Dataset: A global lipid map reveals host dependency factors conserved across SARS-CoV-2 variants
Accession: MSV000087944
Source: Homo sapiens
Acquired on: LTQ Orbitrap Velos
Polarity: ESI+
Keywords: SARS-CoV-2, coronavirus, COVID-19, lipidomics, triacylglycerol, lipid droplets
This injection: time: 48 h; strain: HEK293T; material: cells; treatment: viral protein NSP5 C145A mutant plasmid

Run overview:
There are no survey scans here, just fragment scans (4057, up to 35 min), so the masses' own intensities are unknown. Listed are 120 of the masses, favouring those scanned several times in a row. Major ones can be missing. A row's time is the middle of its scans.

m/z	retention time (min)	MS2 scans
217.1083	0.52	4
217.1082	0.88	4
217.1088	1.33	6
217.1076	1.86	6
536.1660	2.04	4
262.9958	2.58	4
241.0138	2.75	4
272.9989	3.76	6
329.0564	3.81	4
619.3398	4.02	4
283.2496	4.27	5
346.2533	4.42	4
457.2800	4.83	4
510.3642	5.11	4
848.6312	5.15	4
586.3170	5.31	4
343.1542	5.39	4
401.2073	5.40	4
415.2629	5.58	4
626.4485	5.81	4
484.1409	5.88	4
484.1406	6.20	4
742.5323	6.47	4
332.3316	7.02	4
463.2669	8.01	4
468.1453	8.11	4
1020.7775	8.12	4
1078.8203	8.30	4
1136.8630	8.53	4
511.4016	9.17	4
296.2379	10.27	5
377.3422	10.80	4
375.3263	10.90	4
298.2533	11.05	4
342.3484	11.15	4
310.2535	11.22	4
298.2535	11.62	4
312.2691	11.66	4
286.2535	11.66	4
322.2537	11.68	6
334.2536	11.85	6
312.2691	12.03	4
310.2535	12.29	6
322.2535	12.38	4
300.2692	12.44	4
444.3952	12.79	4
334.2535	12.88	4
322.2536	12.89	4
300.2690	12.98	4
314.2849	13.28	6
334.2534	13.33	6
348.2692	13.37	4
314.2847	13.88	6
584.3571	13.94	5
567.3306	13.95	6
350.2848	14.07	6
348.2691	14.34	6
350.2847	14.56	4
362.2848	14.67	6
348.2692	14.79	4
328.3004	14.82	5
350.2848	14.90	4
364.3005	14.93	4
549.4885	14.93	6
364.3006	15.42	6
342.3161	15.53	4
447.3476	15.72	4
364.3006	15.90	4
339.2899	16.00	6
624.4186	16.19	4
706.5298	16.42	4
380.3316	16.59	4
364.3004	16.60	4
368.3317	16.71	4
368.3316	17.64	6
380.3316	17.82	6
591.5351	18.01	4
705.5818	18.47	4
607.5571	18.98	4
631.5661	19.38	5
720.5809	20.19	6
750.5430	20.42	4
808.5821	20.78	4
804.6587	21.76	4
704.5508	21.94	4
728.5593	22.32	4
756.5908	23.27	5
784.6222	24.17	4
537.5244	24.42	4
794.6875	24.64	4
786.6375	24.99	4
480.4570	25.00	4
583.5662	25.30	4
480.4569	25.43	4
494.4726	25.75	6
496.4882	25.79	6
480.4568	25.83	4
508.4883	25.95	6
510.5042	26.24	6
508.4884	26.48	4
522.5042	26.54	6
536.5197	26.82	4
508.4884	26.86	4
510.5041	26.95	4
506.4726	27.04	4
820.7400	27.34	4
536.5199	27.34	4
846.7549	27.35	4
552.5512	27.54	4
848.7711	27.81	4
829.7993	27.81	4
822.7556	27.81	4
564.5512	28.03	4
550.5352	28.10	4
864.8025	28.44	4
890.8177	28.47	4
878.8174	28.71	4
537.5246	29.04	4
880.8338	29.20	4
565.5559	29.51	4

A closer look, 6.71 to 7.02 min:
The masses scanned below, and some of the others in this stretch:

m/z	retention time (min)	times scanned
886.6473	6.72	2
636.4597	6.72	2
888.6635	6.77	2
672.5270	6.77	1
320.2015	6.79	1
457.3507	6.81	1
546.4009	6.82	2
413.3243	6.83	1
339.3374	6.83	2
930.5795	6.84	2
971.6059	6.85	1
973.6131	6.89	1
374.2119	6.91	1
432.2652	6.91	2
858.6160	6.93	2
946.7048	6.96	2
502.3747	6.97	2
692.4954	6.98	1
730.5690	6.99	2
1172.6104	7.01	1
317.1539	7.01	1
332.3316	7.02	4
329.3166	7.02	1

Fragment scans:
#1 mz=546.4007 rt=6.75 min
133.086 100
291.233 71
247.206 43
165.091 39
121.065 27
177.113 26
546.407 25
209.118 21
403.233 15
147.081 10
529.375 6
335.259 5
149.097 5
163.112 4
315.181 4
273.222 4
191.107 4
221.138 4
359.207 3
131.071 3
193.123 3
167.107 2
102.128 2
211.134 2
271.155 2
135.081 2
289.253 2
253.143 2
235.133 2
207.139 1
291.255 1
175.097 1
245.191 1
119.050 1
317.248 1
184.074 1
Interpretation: [M+NH4]+ of C29H52O8; a weak lead is CCCCCCCCCc1ccc(OCCOCCOCCOCCOCCOCCOCCO)cc1 or something close to it. Confidence 0.51.
Ranked candidates for C29H52O8 [M+NH4]+:
  CCCCCCCCCc1ccc(OCCOCCOCCOCCOCCOCCOCCO)cc1 0.21
  CCCCCCC(C)(C)c1ccc(OCCOCCOCCOCCOCCOCCOCCO)cc1 0.17
  none of these 0.62
Fragment ions:
  546.407 C29H56NO8+ precursor
  529.375 C29H53O8+
  403.233 C20H35O8+
  315.181 C16H27O6+
  291.233 C19H31O2+
  273.222 C19H29O+
  247.206 C17H27O+
  209.118 C12H17O3+
  191.107 C12H15O2+
  165.091 C10H13O2+
  163.112 C11H15O+
  149.097 C10H13O+
  147.081 C10H11O+
  121.065 C8H9O+

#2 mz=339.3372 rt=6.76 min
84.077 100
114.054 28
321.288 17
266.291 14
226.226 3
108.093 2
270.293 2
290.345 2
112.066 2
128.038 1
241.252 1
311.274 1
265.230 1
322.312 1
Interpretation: Ion formula C21H43N2O+; adduct and structure open. A better scan would help confirm this. Some main peaks are unassigned, so the spectrum may be mixed.

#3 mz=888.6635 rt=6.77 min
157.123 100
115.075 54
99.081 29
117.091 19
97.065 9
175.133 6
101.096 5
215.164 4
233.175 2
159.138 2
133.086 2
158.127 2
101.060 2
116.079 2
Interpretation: Low-mass fragments fit 157.123 C9H17O2+, 117.091 C6H13O2+, 115.075 C6H11O2+, 101.096 C6H13O+, 99.081 C6H11O+, 97.065 C6H9O+.

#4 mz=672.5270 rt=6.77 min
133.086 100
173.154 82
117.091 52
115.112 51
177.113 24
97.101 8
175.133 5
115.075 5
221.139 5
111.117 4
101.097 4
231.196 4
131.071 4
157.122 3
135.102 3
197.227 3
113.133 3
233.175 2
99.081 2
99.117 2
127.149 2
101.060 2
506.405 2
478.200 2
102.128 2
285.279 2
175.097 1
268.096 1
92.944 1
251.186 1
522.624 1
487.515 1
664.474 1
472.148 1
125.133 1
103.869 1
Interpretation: C34H74NO11+; most likely C34H70O11 as [M+NH4]+. No structure assigned. Confidence 0.85. Class: Organooxygen compounds. A better scan would help confirm this.
Ranked candidates for C34H70O11 [M+NH4]+:
  CCCCOC(C)COC(C)COC(C)COC(C)COC(C)COC(C)COC(C)COC(C)COC(C)COC(C)CO 0.13
  CCCCOCC(C)OCC(C)OCC(C)OCC(C)OCC(C)OCC(C)OCC(C)OCC(C)OCC(C)OCC(C)O (in silico) 0.10
  none of these 0.77
Fragment ions:
  221.139 C10H21O5+
  177.113 C8H17O4+
  175.133 C9H19O3+
  173.154 C10H21O2+
  133.086 C6H13O3+
  117.091 C6H13O2+
  115.112 C7H15O+
  115.075 C6H11O2+
  97.101 C7H13+

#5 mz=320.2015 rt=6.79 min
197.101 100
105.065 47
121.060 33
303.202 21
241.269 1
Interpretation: Ion formula probably C22H26NO+. A better scan would help confirm this. Some main peaks are unassigned, so the spectrum may be mixed.

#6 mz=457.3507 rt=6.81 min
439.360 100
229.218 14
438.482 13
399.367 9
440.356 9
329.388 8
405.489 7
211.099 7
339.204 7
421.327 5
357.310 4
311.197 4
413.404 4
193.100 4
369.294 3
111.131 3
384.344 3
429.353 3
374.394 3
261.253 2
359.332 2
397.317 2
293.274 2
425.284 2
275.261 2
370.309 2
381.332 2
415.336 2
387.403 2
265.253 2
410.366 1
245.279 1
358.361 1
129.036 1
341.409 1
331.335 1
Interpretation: Ion formula probably C24H50NaO6+. Another ion of the same compound would help confirm this. Some main peaks are unassigned, so the spectrum may be mixed.

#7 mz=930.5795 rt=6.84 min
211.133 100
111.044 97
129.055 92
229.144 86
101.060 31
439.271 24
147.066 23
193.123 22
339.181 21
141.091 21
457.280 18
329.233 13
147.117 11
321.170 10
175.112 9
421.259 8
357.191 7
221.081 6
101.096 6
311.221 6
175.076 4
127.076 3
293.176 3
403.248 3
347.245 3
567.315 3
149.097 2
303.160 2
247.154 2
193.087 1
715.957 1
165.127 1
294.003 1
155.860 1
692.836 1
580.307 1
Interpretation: C48H84NO16+; most likely C48H80O16 as [M+NH4]+. No structure assigned. Confidence 0.75.
Fragment ions:
  457.280 C24H41O8+
  439.271 C24H39O7+
  421.259 C24H37O6+
  357.191 C18H29O7+
  339.181 C18H27O6+
  329.233 C18H33O5+
  321.170 C18H25O5+
  311.221 C18H31O4+
  229.144 C12H21O4+
  221.081 C12H13O4+
  211.133 C12H19O3+
  193.123 C12H17O2+
  175.112 C12H15O+
  147.117 C11H15+
  147.066 C6H11O4+
  141.091 C8H13O2+
  129.055 C6H9O3+
  111.044 C6H7O2+
  101.096 C6H13O+
  101.060 C5H9O2+

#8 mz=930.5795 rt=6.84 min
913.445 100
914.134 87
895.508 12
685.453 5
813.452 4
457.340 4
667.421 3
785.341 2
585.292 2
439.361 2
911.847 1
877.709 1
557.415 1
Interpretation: Ion formula probably C48H84NO16+. A better scan would help confirm this. Some main peaks are unassigned, so the spectrum may be mixed.

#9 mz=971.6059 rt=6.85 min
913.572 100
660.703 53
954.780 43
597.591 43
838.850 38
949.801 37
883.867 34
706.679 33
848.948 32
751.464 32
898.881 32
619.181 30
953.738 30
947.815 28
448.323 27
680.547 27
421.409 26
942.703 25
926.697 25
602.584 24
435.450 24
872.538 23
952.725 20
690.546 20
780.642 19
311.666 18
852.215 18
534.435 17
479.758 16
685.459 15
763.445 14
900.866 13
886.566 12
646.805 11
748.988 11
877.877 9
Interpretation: Ion formula probably C50H87N2O16+. Another ion of the same compound would help confirm this.

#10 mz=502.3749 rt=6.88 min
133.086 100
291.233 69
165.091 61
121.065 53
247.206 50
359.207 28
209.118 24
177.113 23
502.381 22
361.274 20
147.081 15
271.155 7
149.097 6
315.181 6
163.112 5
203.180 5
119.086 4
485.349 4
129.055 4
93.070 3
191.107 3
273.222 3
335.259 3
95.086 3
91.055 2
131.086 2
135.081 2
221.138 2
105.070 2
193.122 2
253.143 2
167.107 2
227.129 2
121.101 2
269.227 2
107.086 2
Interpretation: [M+NH4]+ of C27H48O7; a weak lead is CCCCCCCCCc1ccc(OCCOCCOCCOCCOCCOCCO)cc1 or something close to it. Confidence 0.51.
Ranked candidates for C27H48O7 [M+NH4]+:
  CCCCCCCCCc1ccc(OCCOCCOCCOCCOCCOCCO)cc1 0.37
  CCCCCCC(C)(C)c1ccc(OCCOCCOCCOCCOCCOCCO)cc1 0.29
  CCC(C)CCC(CC)c1ccc(OCCOCCOCCOCCOCCOCCO)cc1 0.04
  none of these 0.30
Fragment ions:
  359.207 C18H31O7+
  315.181 C16H27O6+
  271.155 C14H23O5+
  247.206 C17H27O+
  209.118 C12H17O3+
  203.180 C15H23+
  165.091 C10H13O2+
  163.112 C11H15O+
  149.097 C10H13O+
  147.081 C10H11O+
  121.065 C8H9O+
  119.086 C9H11+

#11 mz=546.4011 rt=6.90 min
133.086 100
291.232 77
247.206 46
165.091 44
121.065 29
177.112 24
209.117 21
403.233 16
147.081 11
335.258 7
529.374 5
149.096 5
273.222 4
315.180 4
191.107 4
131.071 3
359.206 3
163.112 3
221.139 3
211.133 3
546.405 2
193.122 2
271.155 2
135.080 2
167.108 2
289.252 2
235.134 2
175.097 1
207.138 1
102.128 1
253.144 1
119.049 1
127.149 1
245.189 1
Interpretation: [M+NH4]+ of C29H52O8; a weak lead is CCCCCCCCCc1ccc(OCCOCCOCCOCCOCCOCCOCCO)cc1 or something close to it. Confidence 0.51.
Ranked candidates for C29H52O8 [M+NH4]+:
  CCCCCCCCCc1ccc(OCCOCCOCCOCCOCCOCCOCCO)cc1 0.21
  CCCCCCC(C)(C)c1ccc(OCCOCCOCCOCCOCCOCCOCCO)cc1 0.17
  none of these 0.62
Fragment ions:
  546.405 C29H56NO8+ precursor
  529.374 C29H53O8+
  403.233 C20H35O8+
  315.180 C16H27O6+
  291.232 C19H31O2+
  273.222 C19H29O+
  247.206 C17H27O+
  209.117 C12H17O3+
  191.107 C12H15O2+
  165.091 C10H13O2+
  149.096 C10H13O+
  147.081 C10H11O+
  121.065 C8H9O+

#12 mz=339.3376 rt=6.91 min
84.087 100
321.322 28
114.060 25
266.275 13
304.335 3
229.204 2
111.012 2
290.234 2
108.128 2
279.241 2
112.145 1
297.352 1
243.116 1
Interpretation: Ion formula probably C21H43N2O+. A better scan would help confirm this. Some main peaks are unassigned, so the spectrum may be mixed.

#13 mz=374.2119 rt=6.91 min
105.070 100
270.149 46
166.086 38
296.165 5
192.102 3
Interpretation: Ion formula C25H28NO2+; adduct and structure open. Confidence 0.98.
Fragment ions:
  296.165 C19H22NO2+
  270.149 C17H20NO2+
  166.086 C9H12NO2+
  105.070 C8H9+

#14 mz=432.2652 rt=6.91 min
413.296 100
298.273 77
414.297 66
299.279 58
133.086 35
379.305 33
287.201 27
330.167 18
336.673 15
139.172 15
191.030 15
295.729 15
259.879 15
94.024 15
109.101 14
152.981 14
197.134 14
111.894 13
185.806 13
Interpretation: Low-mass fragments fit 133.086 C6H13O3+, 109.101 C8H13+. Possible markers: 133.086 (polyethylene glycol unit).

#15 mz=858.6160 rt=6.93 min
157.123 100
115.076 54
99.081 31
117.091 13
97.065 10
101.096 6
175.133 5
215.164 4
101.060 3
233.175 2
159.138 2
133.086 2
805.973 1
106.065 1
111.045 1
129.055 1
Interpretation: Low-mass fragments fit 157.123 C9H17O2+, 117.091 C6H13O2+, 115.076 C6H11O2+, 101.096 C6H13O+, 99.081 C6H11O+, 97.065 C6H9O+.

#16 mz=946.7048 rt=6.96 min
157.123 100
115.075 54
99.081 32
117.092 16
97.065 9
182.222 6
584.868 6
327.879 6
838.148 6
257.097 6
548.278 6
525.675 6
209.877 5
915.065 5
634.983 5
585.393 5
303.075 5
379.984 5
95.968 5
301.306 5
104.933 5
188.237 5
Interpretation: Low-mass fragments fit 157.123 C9H17O2+, 117.092 C6H13O2+, 115.075 C6H11O2+, 99.081 C6H11O+, 97.065 C6H9O+.

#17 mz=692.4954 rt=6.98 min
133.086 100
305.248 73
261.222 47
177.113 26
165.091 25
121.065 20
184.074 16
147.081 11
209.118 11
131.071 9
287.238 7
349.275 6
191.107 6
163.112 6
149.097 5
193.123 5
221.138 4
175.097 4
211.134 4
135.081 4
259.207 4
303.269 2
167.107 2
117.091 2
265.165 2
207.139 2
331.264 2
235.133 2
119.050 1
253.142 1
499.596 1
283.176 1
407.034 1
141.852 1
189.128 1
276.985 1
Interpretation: C36H70NO11+; most likely C36H66O11 as [M+NH4]+. No structure assigned. Confidence 0.92.
Ranked candidates for C36H66O11 [M+NH4]+:
  CCCCCCCCCCc1ccc(OCCOCCOCCOCCOCCOCCOCCOCCOCCOCCO)cc1 (in silico) 0.19
  CCCCCCCCCCc1ccccc1OCCOCCOCCOCCOCCOCCOCCOCCOCCOCCO 0.04
  none of these 0.77
Fragment ions:
  349.275 C22H37O3+
  305.248 C20H33O2+
  287.238 C20H31O+
  261.222 C18H29O+
  221.138 C10H21O5+
  209.118 C12H17O3+
  193.123 C12H17O2+
  191.107 C12H15O2+
  177.113 C8H17O4+
  165.091 C10H13O2+
  163.112 C11H15O+
  149.097 C10H13O+
  147.081 C10H11O+
  133.086 C6H13O3+
  131.071 C6H11O3+
  121.065 C8H9O+

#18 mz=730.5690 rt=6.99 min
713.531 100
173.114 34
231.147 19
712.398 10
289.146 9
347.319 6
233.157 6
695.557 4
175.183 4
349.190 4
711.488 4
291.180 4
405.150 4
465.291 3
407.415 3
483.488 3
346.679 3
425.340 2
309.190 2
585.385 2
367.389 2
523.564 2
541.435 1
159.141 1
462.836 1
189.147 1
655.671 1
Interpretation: Ion formula probably C37H80NO12+. A better scan would help confirm this.

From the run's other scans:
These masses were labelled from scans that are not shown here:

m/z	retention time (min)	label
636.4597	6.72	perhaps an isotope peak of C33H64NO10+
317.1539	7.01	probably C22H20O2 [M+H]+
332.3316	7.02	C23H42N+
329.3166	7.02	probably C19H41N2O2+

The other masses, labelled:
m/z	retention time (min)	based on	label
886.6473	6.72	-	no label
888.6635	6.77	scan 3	no label
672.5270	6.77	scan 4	probably C34H70O11 [M+NH4]+
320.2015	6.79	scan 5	tentatively C22H26NO+ (the spectrum may be mixed)
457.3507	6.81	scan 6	tentatively C24H50NaO6+ (the spectrum may be mixed)
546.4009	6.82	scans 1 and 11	tentatively CCCCCCCCCc1ccc(OCCOCCOCCOCCOCCOCCOCCO)cc1 or an isomer, C29H52O8 [M+NH4]+, usually a lab contaminant
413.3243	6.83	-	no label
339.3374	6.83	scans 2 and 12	probably C21H43N2O+ (the spectrum may be mixed)
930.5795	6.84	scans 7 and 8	probably C48H80O16 [M+NH4]+
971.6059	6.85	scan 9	tentatively C50H87N2O16+
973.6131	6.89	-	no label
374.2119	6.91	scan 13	C25H28NO2+
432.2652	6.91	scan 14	no label
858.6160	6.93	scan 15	no label
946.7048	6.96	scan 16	no label
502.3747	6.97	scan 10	tentatively CCCCCCCCCc1ccc(OCCOCCOCCOCCOCCOCCO)cc1 or an isomer, C27H48O7 [M+NH4]+, usually a lab contaminant
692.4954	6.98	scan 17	probably C36H66O11 [M+NH4]+
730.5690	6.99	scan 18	tentatively C37H80NO12+
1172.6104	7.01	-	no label